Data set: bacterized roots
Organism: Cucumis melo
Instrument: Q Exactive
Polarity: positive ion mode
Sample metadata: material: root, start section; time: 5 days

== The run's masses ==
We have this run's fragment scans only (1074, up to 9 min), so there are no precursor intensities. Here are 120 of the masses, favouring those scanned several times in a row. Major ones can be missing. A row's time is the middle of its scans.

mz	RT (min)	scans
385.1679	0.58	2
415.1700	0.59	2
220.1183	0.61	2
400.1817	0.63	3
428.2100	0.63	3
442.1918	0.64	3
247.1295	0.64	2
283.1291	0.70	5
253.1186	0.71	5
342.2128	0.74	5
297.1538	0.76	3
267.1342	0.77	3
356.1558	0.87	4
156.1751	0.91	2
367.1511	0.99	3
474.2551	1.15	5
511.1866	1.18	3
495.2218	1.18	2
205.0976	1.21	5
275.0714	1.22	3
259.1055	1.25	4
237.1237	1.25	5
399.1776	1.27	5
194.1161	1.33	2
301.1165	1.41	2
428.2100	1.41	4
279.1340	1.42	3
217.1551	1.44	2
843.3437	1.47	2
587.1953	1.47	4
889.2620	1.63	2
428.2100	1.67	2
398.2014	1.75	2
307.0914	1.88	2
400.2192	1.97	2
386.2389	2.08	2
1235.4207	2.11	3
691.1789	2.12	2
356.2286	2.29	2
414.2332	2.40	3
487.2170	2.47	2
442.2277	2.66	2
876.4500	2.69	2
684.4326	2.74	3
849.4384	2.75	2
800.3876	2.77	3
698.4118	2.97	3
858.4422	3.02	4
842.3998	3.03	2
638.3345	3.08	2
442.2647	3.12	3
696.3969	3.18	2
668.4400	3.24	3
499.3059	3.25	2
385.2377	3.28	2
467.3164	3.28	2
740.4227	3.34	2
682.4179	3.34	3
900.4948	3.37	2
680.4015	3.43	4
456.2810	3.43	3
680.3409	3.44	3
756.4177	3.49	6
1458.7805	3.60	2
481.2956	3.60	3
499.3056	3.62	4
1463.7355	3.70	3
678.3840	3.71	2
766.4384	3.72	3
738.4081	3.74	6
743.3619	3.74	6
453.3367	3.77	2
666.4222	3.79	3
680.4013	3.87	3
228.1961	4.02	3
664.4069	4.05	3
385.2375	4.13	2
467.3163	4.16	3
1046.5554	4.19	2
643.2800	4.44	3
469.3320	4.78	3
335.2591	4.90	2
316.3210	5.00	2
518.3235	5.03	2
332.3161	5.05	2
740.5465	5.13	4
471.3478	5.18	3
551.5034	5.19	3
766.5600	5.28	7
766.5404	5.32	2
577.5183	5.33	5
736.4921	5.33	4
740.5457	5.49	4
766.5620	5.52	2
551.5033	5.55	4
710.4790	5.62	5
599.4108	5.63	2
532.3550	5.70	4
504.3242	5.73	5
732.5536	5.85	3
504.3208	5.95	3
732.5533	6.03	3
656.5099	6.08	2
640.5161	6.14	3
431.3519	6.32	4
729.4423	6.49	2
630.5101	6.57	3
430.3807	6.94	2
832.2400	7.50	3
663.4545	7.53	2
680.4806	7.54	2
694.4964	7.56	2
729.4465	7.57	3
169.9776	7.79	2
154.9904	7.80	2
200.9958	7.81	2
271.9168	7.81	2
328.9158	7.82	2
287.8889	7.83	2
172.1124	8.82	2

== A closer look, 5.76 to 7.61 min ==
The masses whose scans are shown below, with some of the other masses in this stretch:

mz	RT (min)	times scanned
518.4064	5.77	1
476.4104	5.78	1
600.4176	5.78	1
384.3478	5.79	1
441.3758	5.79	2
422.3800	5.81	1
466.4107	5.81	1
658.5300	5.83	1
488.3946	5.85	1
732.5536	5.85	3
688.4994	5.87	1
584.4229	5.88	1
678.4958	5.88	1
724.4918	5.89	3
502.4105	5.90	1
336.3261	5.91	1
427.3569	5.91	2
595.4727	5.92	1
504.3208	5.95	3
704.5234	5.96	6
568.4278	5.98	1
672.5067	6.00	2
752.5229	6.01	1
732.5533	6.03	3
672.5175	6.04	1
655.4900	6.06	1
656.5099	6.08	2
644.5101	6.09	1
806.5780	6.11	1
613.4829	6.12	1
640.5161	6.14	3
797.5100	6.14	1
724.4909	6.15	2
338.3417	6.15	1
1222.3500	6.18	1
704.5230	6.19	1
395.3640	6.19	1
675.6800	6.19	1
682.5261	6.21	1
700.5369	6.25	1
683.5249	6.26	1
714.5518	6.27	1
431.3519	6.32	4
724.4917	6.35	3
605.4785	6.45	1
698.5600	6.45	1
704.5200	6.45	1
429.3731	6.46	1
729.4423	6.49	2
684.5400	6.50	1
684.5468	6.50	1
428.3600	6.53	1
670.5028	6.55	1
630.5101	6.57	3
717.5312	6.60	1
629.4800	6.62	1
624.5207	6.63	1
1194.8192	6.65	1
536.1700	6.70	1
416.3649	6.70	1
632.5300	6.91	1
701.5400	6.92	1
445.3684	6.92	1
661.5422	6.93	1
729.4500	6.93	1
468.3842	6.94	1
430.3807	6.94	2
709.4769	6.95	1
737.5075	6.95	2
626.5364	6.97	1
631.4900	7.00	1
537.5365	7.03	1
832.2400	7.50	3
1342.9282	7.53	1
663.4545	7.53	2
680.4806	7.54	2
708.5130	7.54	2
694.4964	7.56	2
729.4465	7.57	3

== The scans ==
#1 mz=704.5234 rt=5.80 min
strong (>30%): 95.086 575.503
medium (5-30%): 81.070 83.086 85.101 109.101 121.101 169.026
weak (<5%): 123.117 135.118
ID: Ion formula C38H75NO8P+; adduct and structure open. Confidence 1.00. Class: Glycerophospholipids.
Peaks:
m/z 81.070 C6H9+
m/z 83.086 C6H11+
m/z 85.101 C6H13+
m/z 95.086 C7H11+
m/z 109.101 C8H13+
m/z 121.101 C9H13+
m/z 123.117 C9H15+
m/z 135.118 C10H15+
m/z 169.026 C4H10O5P+
m/z 575.503 C37H67O4+

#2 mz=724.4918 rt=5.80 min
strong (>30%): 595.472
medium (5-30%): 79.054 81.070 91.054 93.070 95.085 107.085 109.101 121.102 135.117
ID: Likely CCC=CCC=CCC=CCCCCCCCC(=O)OCC(COP(=O)(O)OC)OC(=O)CCCCCCCC=CCC=CCC=CCC or a close isomer (C40H67O8P, [M+NH4]+). Confidence 0.81.
Peaks:
m/z 79.054 C6H7+
m/z 81.070 C6H9+
m/z 91.054 C7H7+
m/z 93.070 C7H9+
m/z 95.085 C7H11+
m/z 107.085 C8H11+
m/z 109.101 C8H13+
m/z 121.102 C9H13+
m/z 135.117 C10H15+

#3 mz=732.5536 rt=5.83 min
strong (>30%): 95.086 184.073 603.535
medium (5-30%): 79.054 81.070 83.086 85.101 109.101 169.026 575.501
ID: Ion formula C40H79NO8P+; adduct and structure open. Confidence 0.93. Class: Glycerophospholipids. This scan alone may not settle the call.
Peaks:
m/z 79.054 C6H7+
m/z 81.070 C6H9+
m/z 83.086 C6H11+
m/z 85.101 C6H13+
m/z 95.086 C7H11+
m/z 109.101 C8H13+
m/z 169.026 C4H10O5P+
m/z 184.073 C5H15NO4P+
m/z 575.501 C37H67O4+
m/z 603.535 C39H71O4+

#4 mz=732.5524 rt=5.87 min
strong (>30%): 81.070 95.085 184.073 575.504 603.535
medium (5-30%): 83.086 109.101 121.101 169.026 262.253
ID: Ion formula C40H79NO8P+; adduct and structure open. Confidence 0.98. Class: Glycerophospholipids.
Peaks:
m/z 81.070 C6H9+
m/z 83.086 C6H11+
m/z 95.085 C7H11+
m/z 109.101 C8H13+
m/z 121.101 C9H13+
m/z 169.026 C4H10O5P+
m/z 184.073 C5H15NO4P+
m/z 262.253 C18H32N+
m/z 575.504 C37H67O4+
m/z 603.535 C39H71O4+

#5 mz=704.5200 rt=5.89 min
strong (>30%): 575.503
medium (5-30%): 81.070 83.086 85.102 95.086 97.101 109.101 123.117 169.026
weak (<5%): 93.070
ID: Ion formula C38H75NO8P+; adduct and structure open. Confidence 1.00. Class: Glycerophospholipids.
Peaks:
m/z 81.070 C6H9+
m/z 83.086 C6H11+
m/z 85.102 C6H13+
m/z 93.070 C7H9+
m/z 95.086 C7H11+
m/z 97.101 C7H13+
m/z 109.101 C8H13+
m/z 123.117 C9H15+
m/z 169.026 C4H10O5P+
m/z 575.503 C37H67O4+

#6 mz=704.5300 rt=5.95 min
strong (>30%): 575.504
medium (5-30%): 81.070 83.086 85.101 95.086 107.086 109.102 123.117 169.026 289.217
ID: Low-mass fragments fit 123.117 C9H15+, 109.102 C8H13+, 107.086 C8H11+, 95.086 C7H11+, 85.101 C6H13+, 83.086 C6H11+, 81.070 C6H9+.

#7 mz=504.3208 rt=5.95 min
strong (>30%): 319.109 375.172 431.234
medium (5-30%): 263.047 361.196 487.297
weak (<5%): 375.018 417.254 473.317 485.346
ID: Tentatively CC(C)(C)c1cc2c(c(C(C)(C)C)c1)OP(=O)(O)Oc1c(cc(C(C)(C)C)cc1C(C)(C)C)C2 (C29H43O4P, [M+NH4]+). Confidence 0.63.
Structure candidates for C29H43O4P [M+NH4]+, most likely first:
CC(C)(C)c1cc2c(c(C(C)(C)C)c1)OP(=O)(O)Oc1c(cc(C(C)(C)C)cc1C(C)(C)C)C2, p=0.63
something else, p=0.37
Peaks:
m/z 263.047 C13H12O4P+
m/z 319.109 C17H20O4P+
m/z 375.172 C21H28O4P+
m/z 417.254 C25H38O3P+
m/z 431.234 C25H36O4P+
m/z 487.297 C29H44O4P+

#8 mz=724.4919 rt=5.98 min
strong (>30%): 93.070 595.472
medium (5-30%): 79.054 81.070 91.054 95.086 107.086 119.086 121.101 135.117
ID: Ion formula probably C40H71NO8P+. Confidence 0.86.
Peaks:
m/z 79.054 C6H7+
m/z 81.070 C6H9+
m/z 91.054 C7H7+
m/z 93.070 C7H9+
m/z 95.086 C7H11+
m/z 107.086 C8H11+
m/z 119.086 C9H11+
m/z 121.101 C9H13+
m/z 135.117 C10H15+

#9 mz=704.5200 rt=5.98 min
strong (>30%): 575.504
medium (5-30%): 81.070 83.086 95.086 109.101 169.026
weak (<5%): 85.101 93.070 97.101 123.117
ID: Ion formula C38H75NO8P+; adduct and structure open. Confidence 1.00. Class: Glycerophospholipids.
Peaks:
m/z 81.070 C6H9+
m/z 83.086 C6H11+
m/z 95.086 C7H11+
m/z 109.101 C8H13+
m/z 169.026 C4H10O5P+
m/z 575.504 C37H67O4+

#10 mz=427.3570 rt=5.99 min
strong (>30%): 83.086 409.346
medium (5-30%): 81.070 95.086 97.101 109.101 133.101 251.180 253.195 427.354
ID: C29H47O2+; most likely C29H46O2 as [M+H]+. No structure assigned. Confidence 0.72. Class: Steroids and steroid derivatives.
Peaks:
m/z 81.070 C6H9+
m/z 83.086 C6H11+
m/z 95.086 C7H11+
m/z 97.101 C7H13+
m/z 109.101 C8H13+
m/z 133.101 C10H13+
m/z 253.195 C19H25+
m/z 409.346 C29H45O+
m/z 427.354 precursor

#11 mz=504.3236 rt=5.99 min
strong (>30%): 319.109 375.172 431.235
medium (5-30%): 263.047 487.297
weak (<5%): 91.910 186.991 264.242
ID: Tentatively CC(C)(C)c1cc2c(c(C(C)(C)C)c1)OP(=O)(O)Oc1c(cc(C(C)(C)C)cc1C(C)(C)C)C2 (C29H43O4P, [M+NH4]+). Confidence 0.63.
Structure candidates for C29H43O4P [M+NH4]+, most likely first:
CC(C)(C)c1cc2c(c(C(C)(C)C)c1)OP(=O)(O)Oc1c(cc(C(C)(C)C)cc1C(C)(C)C)C2, p=0.63
something else, p=0.37
Peaks:
m/z 263.047 C13H12O4P+
m/z 319.109 C17H20O4P+
m/z 375.172 C21H28O4P+
m/z 431.235 C25H36O4P+
m/z 487.297 C29H44O4P+

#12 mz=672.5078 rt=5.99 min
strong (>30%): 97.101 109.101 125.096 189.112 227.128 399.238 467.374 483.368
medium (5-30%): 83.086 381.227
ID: Ion formula probably C37H70NO9+.
Peaks:
m/z 83.086 C6H11+
m/z 97.101 C7H13+
m/z 109.101 C8H13+
m/z 125.096 C8H13O+
m/z 189.112 C9H17O4+
m/z 227.128 C12H19O4+
m/z 399.238 C21H35O7+
m/z 467.374 C28H51O5+
m/z 483.368 C28H51O6+

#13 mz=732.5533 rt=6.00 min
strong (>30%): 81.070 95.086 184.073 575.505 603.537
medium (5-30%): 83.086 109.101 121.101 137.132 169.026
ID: Ion formula C40H79NO8P+; adduct and structure open. Confidence 0.98. Class: Glycerophospholipids.
Peaks:
m/z 81.070 C6H9+
m/z 83.086 C6H11+
m/z 95.086 C7H11+
m/z 109.101 C8H13+
m/z 121.101 C9H13+
m/z 137.132 C10H17+
m/z 169.026 C4H10O5P+
m/z 184.073 C5H15NO4P+
m/z 575.505 C37H67O4+
m/z 603.537 C39H71O4+

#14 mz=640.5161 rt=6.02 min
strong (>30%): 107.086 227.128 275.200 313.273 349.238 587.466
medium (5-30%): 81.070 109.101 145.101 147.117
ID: Ion formula probably C37H70NO7+.
Peaks:
m/z 81.070 C6H9+
m/z 107.086 C8H11+
m/z 109.101 C8H13+
m/z 145.101 C11H13+
m/z 147.117 C11H15+
m/z 227.128 C12H19O4+
m/z 275.200 C18H27O2+
m/z 313.273 C19H37O3+
m/z 349.238 C21H33O4+
m/z 587.466 C37H63O5+

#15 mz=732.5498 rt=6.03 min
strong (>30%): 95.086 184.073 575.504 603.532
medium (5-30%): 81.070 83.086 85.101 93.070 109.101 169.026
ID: Ion formula C40H79NO8P+; adduct and structure open. Confidence 0.98. Class: Glycerophospholipids.
Peaks:
m/z 81.070 C6H9+
m/z 83.086 C6H11+
m/z 85.101 C6H13+
m/z 93.070 C7H9+
m/z 95.086 C7H11+
m/z 109.101 C8H13+
m/z 169.026 C4H10O5P+
m/z 184.073 C5H15NO4P+
m/z 575.504 C37H67O4+
m/z 603.532 C39H71O4+

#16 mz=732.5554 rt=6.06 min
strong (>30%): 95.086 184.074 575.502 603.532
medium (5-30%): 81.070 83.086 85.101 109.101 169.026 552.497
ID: Lipid: PC 32:1 (C40H78NO8P, [M+H]+).
Peaks:
m/z 81.070 C6H9+
m/z 83.086 C6H11+
m/z 85.101 C6H13+
m/z 95.086 C7H11+
m/z 109.101 C8H13+
m/z 169.026 C4H10O5P+
m/z 184.074 C5H15NO4P+
m/z 552.497 C34H66NO4+
m/z 575.502 C37H67O4+
m/z 603.532 C39H71O4+

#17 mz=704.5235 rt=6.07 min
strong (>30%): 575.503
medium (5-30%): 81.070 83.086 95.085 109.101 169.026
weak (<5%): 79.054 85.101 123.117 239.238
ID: Ion formula C38H75NO8P+; adduct and structure open. Confidence 1.00. Class: Glycerophospholipids.
Peaks:
m/z 81.070 C6H9+
m/z 83.086 C6H11+
m/z 85.101 C6H13+
m/z 95.085 C7H11+
m/z 109.101 C8H13+
m/z 123.117 C9H15+
m/z 169.026 C4H10O5P+
m/z 575.503 C37H67O4+

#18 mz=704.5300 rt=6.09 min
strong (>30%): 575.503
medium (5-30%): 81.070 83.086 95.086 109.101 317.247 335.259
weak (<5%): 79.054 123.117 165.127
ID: Ranked ion formulas (unconfirmed): C38H74NO10+, score 0.72. If C38H74NO10+: assigned product ions: 575.503 C37H67O4+, 335.259 C21H35O3+, 317.247 C21H33O2+, 165.127 C11H17O+, 123.117 C9H15+, 109.101 C8H13+, 95.086 C7H11+, 83.086 C6H11+, 81.070 C6H9+.

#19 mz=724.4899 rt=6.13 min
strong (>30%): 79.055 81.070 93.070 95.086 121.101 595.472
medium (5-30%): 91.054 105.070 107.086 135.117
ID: Ion formula probably C40H71NO8P+. Confidence 0.86.
Peaks:
m/z 79.055 C6H7+
m/z 81.070 C6H9+
m/z 91.054 C7H7+
m/z 93.070 C7H9+
m/z 95.086 C7H11+
m/z 105.070 C8H9+
m/z 107.086 C8H11+
m/z 121.101 C9H13+
m/z 135.117 C10H15+

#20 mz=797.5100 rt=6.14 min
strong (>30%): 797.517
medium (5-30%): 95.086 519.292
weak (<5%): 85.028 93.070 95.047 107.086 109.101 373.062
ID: Low-mass fragments fit 109.101 C8H13+, 107.086 C8H11+, 95.086 C7H11+, 93.070 C7H9+, 85.028 C4H5O2+.

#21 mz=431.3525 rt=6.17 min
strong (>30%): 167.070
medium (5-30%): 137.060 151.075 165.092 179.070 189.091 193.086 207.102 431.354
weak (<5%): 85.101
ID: C28H47O3+; most likely C28H46O3 as [M+H]+. No structure assigned. Confidence 0.74.
Structure candidates for C28H46O3 [M+H]+, most likely first:
CC(=CCC1=C(O)C(C)=C(C)C(=O)C1=O)CCCC(C)CCCC(C)CCCC(C)C, p=0.25
CC1=C(C)C2=C(CCC(C)(CCCC(C)CCCC(C)CCCC(C)C)O2)C(=O)C1=O, p=0.19
2-hexadecyl-2,7,8-trimethyl-3,4-dihydrochromene-5,6-dione, CCCCCCCCCCCCCCCCC1(C)CCC2=C(O1)C(C)=C(C)C(=O)C2=O, p=0.03
something else, p=0.53
Peaks:
m/z 85.101 C6H13+
m/z 137.060 C8H9O2+
m/z 151.075 C9H11O2+
m/z 165.092 C10H13O2+
m/z 167.070 C9H11O3+
m/z 179.070 C10H11O3+
m/z 189.091 C12H13O2+
m/z 193.086 C11H13O3+
m/z 207.102 C12H15O3+
m/z 431.354 precursor

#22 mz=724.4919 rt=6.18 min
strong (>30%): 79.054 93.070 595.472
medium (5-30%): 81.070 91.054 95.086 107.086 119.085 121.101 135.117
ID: Likely CCC=CCC=CCC=CCCCCCCCC(=O)OCC(COP(=O)(O)OC)OC(=O)CCCCCCCC=CCC=CCC=CCC or a close isomer (C40H67O8P, [M+NH4]+). Confidence 0.81.
Peaks:
m/z 79.054 C6H7+
m/z 81.070 C6H9+
m/z 91.054 C7H7+
m/z 93.070 C7H9+
m/z 95.086 C7H11+
m/z 107.086 C8H11+
m/z 119.085 C9H11+
m/z 121.101 C9H13+
m/z 135.117 C10H15+

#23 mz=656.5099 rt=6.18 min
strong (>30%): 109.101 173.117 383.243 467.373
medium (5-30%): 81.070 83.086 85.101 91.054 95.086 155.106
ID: Ion formula probably C37H70NO8+.
Peaks:
m/z 81.070 C6H9+
m/z 83.086 C6H11+
m/z 85.101 C6H13+
m/z 91.054 C7H7+
m/z 95.086 C7H11+
m/z 109.101 C8H13+
m/z 155.106 C9H15O2+
m/z 173.117 C9H17O3+
m/z 383.243 C21H35O6+
m/z 467.373 C28H51O5+

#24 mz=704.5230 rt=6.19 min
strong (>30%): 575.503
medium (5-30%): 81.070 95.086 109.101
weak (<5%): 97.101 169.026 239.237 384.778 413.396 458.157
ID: [M+NH4]+ of C38H71O8P; a weak lead is CCCCCC=CCC=CCCCCCCCC(=O)OC(COC(=O)CCCCCCCCCCCCCCC)COP(=O)(O)OC or something close to it. Confidence 0.53. Class: Glycerophospholipids.
Peaks:
m/z 81.070 C6H9+
m/z 95.086 C7H11+
m/z 97.101 C7H13+
m/z 109.101 C8H13+
m/z 575.503 C37H67O4+

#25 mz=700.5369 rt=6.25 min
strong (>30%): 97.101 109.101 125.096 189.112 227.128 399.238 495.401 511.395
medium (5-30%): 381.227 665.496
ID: Ion formula probably C39H74NO9+.
Peaks:
m/z 97.101 C7H13+
m/z 109.101 C8H13+
m/z 125.096 C8H13O+
m/z 189.112 C9H17O4+
m/z 227.128 C12H19O4+
m/z 381.227 C21H33O6+
m/z 399.238 C21H35O7+
m/z 665.496 C39H69O8+

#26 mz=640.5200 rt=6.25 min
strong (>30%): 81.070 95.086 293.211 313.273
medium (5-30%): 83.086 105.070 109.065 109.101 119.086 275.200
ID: Ion formula probably C37H70NO7+. Confidence 0.52.
Peaks:
m/z 81.070 C6H9+
m/z 83.086 C6H11+
m/z 95.086 C7H11+
m/z 105.070 C8H9+
m/z 109.065 C7H9O+
m/z 109.101 C8H13+
m/z 119.086 C9H11+
m/z 275.200 C18H27O2+
m/z 293.211 C18H29O3+
m/z 313.273 C19H37O3+

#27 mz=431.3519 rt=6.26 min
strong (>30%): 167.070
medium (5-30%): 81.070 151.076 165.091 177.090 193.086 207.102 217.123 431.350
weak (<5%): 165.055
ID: Ion formula C28H47O3+; adduct and structure open. Confidence 0.99.
Peaks:
m/z 81.070 C6H9+
m/z 151.076 C9H11O2+
m/z 165.055 C9H9O3+
m/z 165.091 C10H13O2+
m/z 167.070 C9H11O3+
m/z 177.090 C11H13O2+
m/z 193.086 C11H13O3+
m/z 207.102 C12H15O3+
m/z 217.123 C14H17O2+
m/z 431.350 precursor

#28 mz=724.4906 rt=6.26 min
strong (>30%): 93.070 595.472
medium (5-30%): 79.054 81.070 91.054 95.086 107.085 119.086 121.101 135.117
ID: Likely CCC=CCC=CCC=CCCCCCCCC(=O)OCC(COP(=O)(O)OC)OC(=O)CCCCCCCC=CCC=CCC=CCC or a close isomer (C40H67O8P, [M+NH4]+). Confidence 0.81.
Peaks:
m/z 79.054 C6H7+
m/z 81.070 C6H9+
m/z 91.054 C7H7+
m/z 93.070 C7H9+
m/z 95.086 C7H11+
m/z 107.085 C8H11+
m/z 119.086 C9H11+
m/z 121.101 C9H13+
m/z 135.117 C10H15+

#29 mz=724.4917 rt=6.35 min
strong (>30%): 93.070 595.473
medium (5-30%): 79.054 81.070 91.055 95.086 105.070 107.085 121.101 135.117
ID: Ion formula probably C40H71NO8P+. Confidence 0.86.
Peaks:
m/z 79.054 C6H7+
m/z 81.070 C6H9+
m/z 91.055 C7H7+
m/z 93.070 C7H9+
m/z 95.086 C7H11+
m/z 105.070 C8H9+
m/z 107.085 C8H11+
m/z 121.101 C9H13+
m/z 135.117 C10H15+

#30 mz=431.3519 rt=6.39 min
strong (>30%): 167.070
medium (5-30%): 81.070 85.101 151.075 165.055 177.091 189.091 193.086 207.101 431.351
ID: C28H47O3+; most likely C28H46O3 as [M+H]+. No structure assigned. Confidence 0.73.
Structure candidates for C28H46O3 [M+H]+, most likely first:
CC(=CCC1=C(O)C(C)=C(C)C(=O)C1=O)CCCC(C)CCCC(C)CCCC(C)C, p=0.25
CC1=C(C)C2=C(CCC(C)(CCCC(C)CCCC(C)CCCC(C)C)O2)C(=O)C1=O, p=0.19
2-hexadecyl-2,7,8-trimethyl-3,4-dihydrochromene-5,6-dione, CCCCCCCCCCCCCCCCC1(C)CCC2=C(O1)C(C)=C(C)C(=O)C2=O, p=0.03
something else, p=0.53
Peaks:
m/z 81.070 C6H9+
m/z 85.101 C6H13+
m/z 151.075 C9H11O2+
m/z 165.055 C9H9O3+
m/z 167.070 C9H11O3+
m/z 177.091 C11H13O2+
m/z 189.091 C12H13O2+
m/z 193.086 C11H13O3+
m/z 207.101 C12H15O3+
m/z 431.351 precursor

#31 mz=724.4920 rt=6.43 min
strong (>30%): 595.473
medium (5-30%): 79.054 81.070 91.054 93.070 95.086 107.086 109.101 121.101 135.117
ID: Ion formula probably C40H71NO8P+. Confidence 0.86.
Peaks:
m/z 79.054 C6H7+
m/z 81.070 C6H9+
m/z 91.054 C7H7+
m/z 93.070 C7H9+
m/z 95.086 C7H11+
m/z 107.086 C8H11+
m/z 109.101 C8H13+
m/z 121.101 C9H13+
m/z 135.117 C10H15+

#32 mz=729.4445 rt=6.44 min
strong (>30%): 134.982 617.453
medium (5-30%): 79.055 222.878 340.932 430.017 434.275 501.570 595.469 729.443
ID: Likely CCC=CCC=CCC=CCCCCCCCC(=O)OCC(COP(=O)(O)OC)OC(=O)CCCCCCCC=CCC=CCC=CCC or a close isomer (C40H67O8P, [M+Na]+). This scan alone may not settle the call. Confidence 0.80.
Structure candidates for C40H67O8P [M+Na]+, most likely first:
CCC=CCC=CCC=CCCCCCCCC(=O)OCC(COP(=O)(O)OC)OC(=O)CCCCCCCC=CCC=CCC=CCC, p=0.37
CCC=CCC=CCC=CCC=CCCCCCCC(=O)OC(COC(=O)CCCCCCCC=CCC=CCCC)COP(=O)(O)OC, p=0.05
something else, p=0.58
Peaks:
m/z 79.055 C6H7+
m/z 134.982 CH5NaO4P+
m/z 729.443 precursor

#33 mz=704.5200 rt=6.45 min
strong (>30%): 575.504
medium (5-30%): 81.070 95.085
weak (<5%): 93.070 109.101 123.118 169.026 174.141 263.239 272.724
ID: [M+NH4]+ of C38H71O8P; a weak lead is CCCCCC=CCC=CCCCCCCCC(=O)OC(COC(=O)CCCCCCCCCCCCCCC)COP(=O)(O)OC or something close to it. Confidence 0.54. Class: Glycerophospholipids.
Peaks:
m/z 81.070 C6H9+
m/z 93.070 C7H9+
m/z 95.085 C7H11+
m/z 109.101 C8H13+
m/z 123.118 C9H15+
m/z 169.026 C4H10O5P+
m/z 575.504 C37H67O4+

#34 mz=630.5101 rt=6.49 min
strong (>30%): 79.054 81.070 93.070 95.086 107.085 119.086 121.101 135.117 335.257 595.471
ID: [M+NH4]+ of DG 18:3_18:3, C39H64O5 (rule-based lipid annotation).
Peaks:
m/z 79.054 C6H7+
m/z 81.070 C6H9+
m/z 93.070 C7H9+
m/z 95.086 C7H11+
m/z 107.085 C8H11+
m/z 119.086 C9H11+
m/z 121.101 C9H13+
m/z 135.117 C10H15+
m/z 335.257 C21H35O3+
m/z 595.471 C39H63O4+

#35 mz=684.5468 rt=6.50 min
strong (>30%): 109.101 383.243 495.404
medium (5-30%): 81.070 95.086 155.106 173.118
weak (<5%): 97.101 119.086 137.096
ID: Low-mass fragments fit 173.118 C9H17O3+, 109.101 C8H13+, 95.086 C7H11+, 81.070 C6H9+. Ranked ion formulas (unconfirmed): C36H80NO6P2+, score 0.09.

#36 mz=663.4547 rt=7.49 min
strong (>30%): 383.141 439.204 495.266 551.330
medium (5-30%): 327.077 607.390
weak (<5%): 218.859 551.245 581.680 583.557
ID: C42H63O4P, seen as [M+H]+. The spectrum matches Tris(2,4-di-tert-butylphenyl)phosphate, CC(C)(C)c1ccc(OP(=O)(Oc2ccc(C(C)(C)C)cc2C(C)(C)C)Oc2ccc(C(C)(C)C)cc2C(C)(C)C)c(C(C)(C)C)c1 (MSI level 2). Belongs to Organic phosphoric acids and derivatives.
Peaks:
m/z 383.141 C22H24O4P+
m/z 439.204 C26H32O4P+
m/z 495.266 C30H40O4P+
m/z 551.330 C34H48O4P+
m/z 607.390 C38H56O4P+

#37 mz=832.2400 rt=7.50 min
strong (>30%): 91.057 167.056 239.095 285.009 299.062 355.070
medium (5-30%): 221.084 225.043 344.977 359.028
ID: Likely siloxane background ion. Confidence 0.95.

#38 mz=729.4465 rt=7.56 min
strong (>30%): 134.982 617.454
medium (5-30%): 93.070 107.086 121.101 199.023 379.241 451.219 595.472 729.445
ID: [M+Na]+ of C40H67O8P: CCC=CCC=CCC=CCCCCCCCC(=O)OCC(COP(=O)(O)OC)OC(=O)CCCCCCCC=CCC=CCC=CCC, or an isomer much like it. Confidence 0.96. Class: Glycerophospholipids.
Structure candidates for C40H67O8P [M+Na]+, most likely first:
CCC=CCC=CCC=CCCCCCCCC(=O)OCC(COP(=O)(O)OC)OC(=O)CCCCCCCC=CCC=CCC=CCC, p=0.38
CCC=CCC=CCC=CCC=CCCCCCCC(=O)OC(COC(=O)CCCCCCCC=CCC=CCCC)COP(=O)(O)OC, p=0.07
something else, p=0.55
Peaks:
m/z 93.070 C7H9+
m/z 107.086 C8H11+
m/z 121.101 C9H13+
m/z 134.982 CH5NaO4P+
m/z 729.445 precursor

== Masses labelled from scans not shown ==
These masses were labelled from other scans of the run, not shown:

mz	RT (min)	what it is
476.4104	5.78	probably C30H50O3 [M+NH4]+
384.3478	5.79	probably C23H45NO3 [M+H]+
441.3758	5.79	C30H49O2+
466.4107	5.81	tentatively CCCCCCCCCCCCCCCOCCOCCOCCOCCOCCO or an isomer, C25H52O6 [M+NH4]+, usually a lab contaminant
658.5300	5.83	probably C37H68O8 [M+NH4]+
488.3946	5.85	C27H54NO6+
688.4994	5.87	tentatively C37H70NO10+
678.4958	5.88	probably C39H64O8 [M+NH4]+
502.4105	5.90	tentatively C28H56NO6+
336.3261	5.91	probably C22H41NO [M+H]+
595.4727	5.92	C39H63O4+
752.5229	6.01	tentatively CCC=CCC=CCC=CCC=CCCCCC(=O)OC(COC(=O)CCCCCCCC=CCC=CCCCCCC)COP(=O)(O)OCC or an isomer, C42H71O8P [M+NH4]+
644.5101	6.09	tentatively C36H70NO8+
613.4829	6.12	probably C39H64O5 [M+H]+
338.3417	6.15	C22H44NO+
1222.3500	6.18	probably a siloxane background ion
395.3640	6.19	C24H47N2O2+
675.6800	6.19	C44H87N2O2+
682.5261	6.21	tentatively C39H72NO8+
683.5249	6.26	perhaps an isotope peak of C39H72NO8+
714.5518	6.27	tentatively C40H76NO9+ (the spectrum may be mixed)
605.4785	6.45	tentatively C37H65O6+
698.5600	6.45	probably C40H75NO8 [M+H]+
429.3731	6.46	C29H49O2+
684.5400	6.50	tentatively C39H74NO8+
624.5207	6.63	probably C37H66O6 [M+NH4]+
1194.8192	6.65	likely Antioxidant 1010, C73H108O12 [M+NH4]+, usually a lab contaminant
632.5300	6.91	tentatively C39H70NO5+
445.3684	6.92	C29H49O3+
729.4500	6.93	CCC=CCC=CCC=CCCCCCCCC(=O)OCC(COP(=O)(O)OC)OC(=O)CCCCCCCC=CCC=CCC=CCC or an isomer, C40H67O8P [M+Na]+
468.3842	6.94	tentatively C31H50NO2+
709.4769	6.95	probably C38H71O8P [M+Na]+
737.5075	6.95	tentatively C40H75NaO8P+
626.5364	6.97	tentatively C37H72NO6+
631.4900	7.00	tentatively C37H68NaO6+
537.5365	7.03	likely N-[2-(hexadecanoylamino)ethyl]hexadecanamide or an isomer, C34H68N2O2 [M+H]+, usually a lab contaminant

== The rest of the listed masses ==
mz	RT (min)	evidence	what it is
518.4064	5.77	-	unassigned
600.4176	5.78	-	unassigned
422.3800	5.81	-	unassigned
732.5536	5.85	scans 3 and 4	probably C40H79NO8P+
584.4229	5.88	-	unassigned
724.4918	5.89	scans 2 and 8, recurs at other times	likely CCC=CCC=CCC=CCCCCCCCC(=O)OCC(COP(=O)(O)OC)OC(=O)CCCCCCCC=CCC=CCC=CCC or an isomer, C40H67O8P [M+NH4]+ (perhaps background, or a peak's tail)
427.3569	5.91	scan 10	probably C29H46O2 [M+H]+
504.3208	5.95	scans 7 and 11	tentatively CC(C)(C)c1cc2c(c(C(C)(C)C)c1)OP(=O)(O)Oc1c(cc(C(C)(C)C)cc1C(C)(C)C)C2, C29H43O4P [M+NH4]+, usually a lab contaminant
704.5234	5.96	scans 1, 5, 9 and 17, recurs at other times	C38H75NO8P+ (perhaps background, or a peak's tail)
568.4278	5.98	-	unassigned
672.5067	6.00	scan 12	tentatively C37H70NO9+
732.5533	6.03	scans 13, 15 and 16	PC 32:1, C40H78NO8P [M+H]+
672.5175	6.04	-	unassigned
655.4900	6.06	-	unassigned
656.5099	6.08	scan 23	tentatively C37H70NO8+
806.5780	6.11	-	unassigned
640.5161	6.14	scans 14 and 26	tentatively C37H70NO7+
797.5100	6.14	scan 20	unassigned
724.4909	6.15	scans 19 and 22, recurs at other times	likely CCC=CCC=CCC=CCCCCCCCC(=O)OCC(COP(=O)(O)OC)OC(=O)CCCCCCCC=CCC=CCC=CCC or an isomer, C40H67O8P [M+NH4]+ (perhaps background, or a peak's tail)
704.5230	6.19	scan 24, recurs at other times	tentatively CCCCCC=CCC=CCCCCCCCC(=O)OC(COC(=O)CCCCCCCCCCCCCCC)COP(=O)(O)OC or an isomer, C38H71O8P [M+NH4]+ (perhaps background, or a peak's tail)
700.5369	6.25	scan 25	tentatively C39H74NO9+
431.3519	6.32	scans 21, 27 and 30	probably C28H46O3 [M+H]+
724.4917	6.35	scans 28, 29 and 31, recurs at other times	likely CCC=CCC=CCC=CCCCCCCCC(=O)OCC(COP(=O)(O)OC)OC(=O)CCCCCCCC=CCC=CCC=CCC or an isomer, C40H67O8P [M+NH4]+ (perhaps background, or a peak's tail)
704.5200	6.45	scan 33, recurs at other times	tentatively CCCCCC=CCC=CCCCCCCCC(=O)OC(COC(=O)CCCCCCCCCCCCCCC)COP(=O)(O)OC or an isomer, C38H71O8P [M+NH4]+ (perhaps background, or a peak's tail)
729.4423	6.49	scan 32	likely CCC=CCC=CCC=CCCCCCCCC(=O)OCC(COP(=O)(O)OC)OC(=O)CCCCCCCC=CCC=CCC=CCC or an isomer, C40H67O8P [M+Na]+
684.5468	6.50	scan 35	unassigned
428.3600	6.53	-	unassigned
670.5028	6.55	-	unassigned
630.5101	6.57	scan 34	DG 18:3_18:3, C39H64O5 [M+NH4]+
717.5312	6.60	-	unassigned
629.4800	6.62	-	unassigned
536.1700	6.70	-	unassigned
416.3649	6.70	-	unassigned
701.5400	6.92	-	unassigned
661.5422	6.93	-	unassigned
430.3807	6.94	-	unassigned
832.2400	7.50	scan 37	probably a siloxane background ion
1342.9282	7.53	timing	probably [2M+NH4]+ of the molecule that gives 663.4545 (putatively Tris(2,4-di-tert-butylphenyl)phosphate), usually a lab contaminant
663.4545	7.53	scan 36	putatively Tris(2,4-di-tert-butylphenyl)phosphate, C42H63O4P [M+H]+, usually a lab contaminant
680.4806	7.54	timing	probably [M+NH4]+ of the molecule that gives 663.4545 (putatively Tris(2,4-di-tert-butylphenyl)phosphate), usually a lab contaminant
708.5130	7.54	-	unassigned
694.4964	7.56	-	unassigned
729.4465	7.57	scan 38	CCC=CCC=CCC=CCCCCCCCC(=O)OCC(COP(=O)(O)OC)OC(=O)CCCCCCCC=CCC=CCC=CCC or an isomer, C40H67O8P [M+Na]+

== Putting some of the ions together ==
- At 7.53 min, 3 masses probably come from one molecule, putatively Tris(2,4-di-tert-butylphenyl)phosphate (C42H63O4P), usually a lab contaminant: 663.4545 [M+H]+, 680.4806 [M+NH4]+ and 1342.9282 [2M+NH4]+.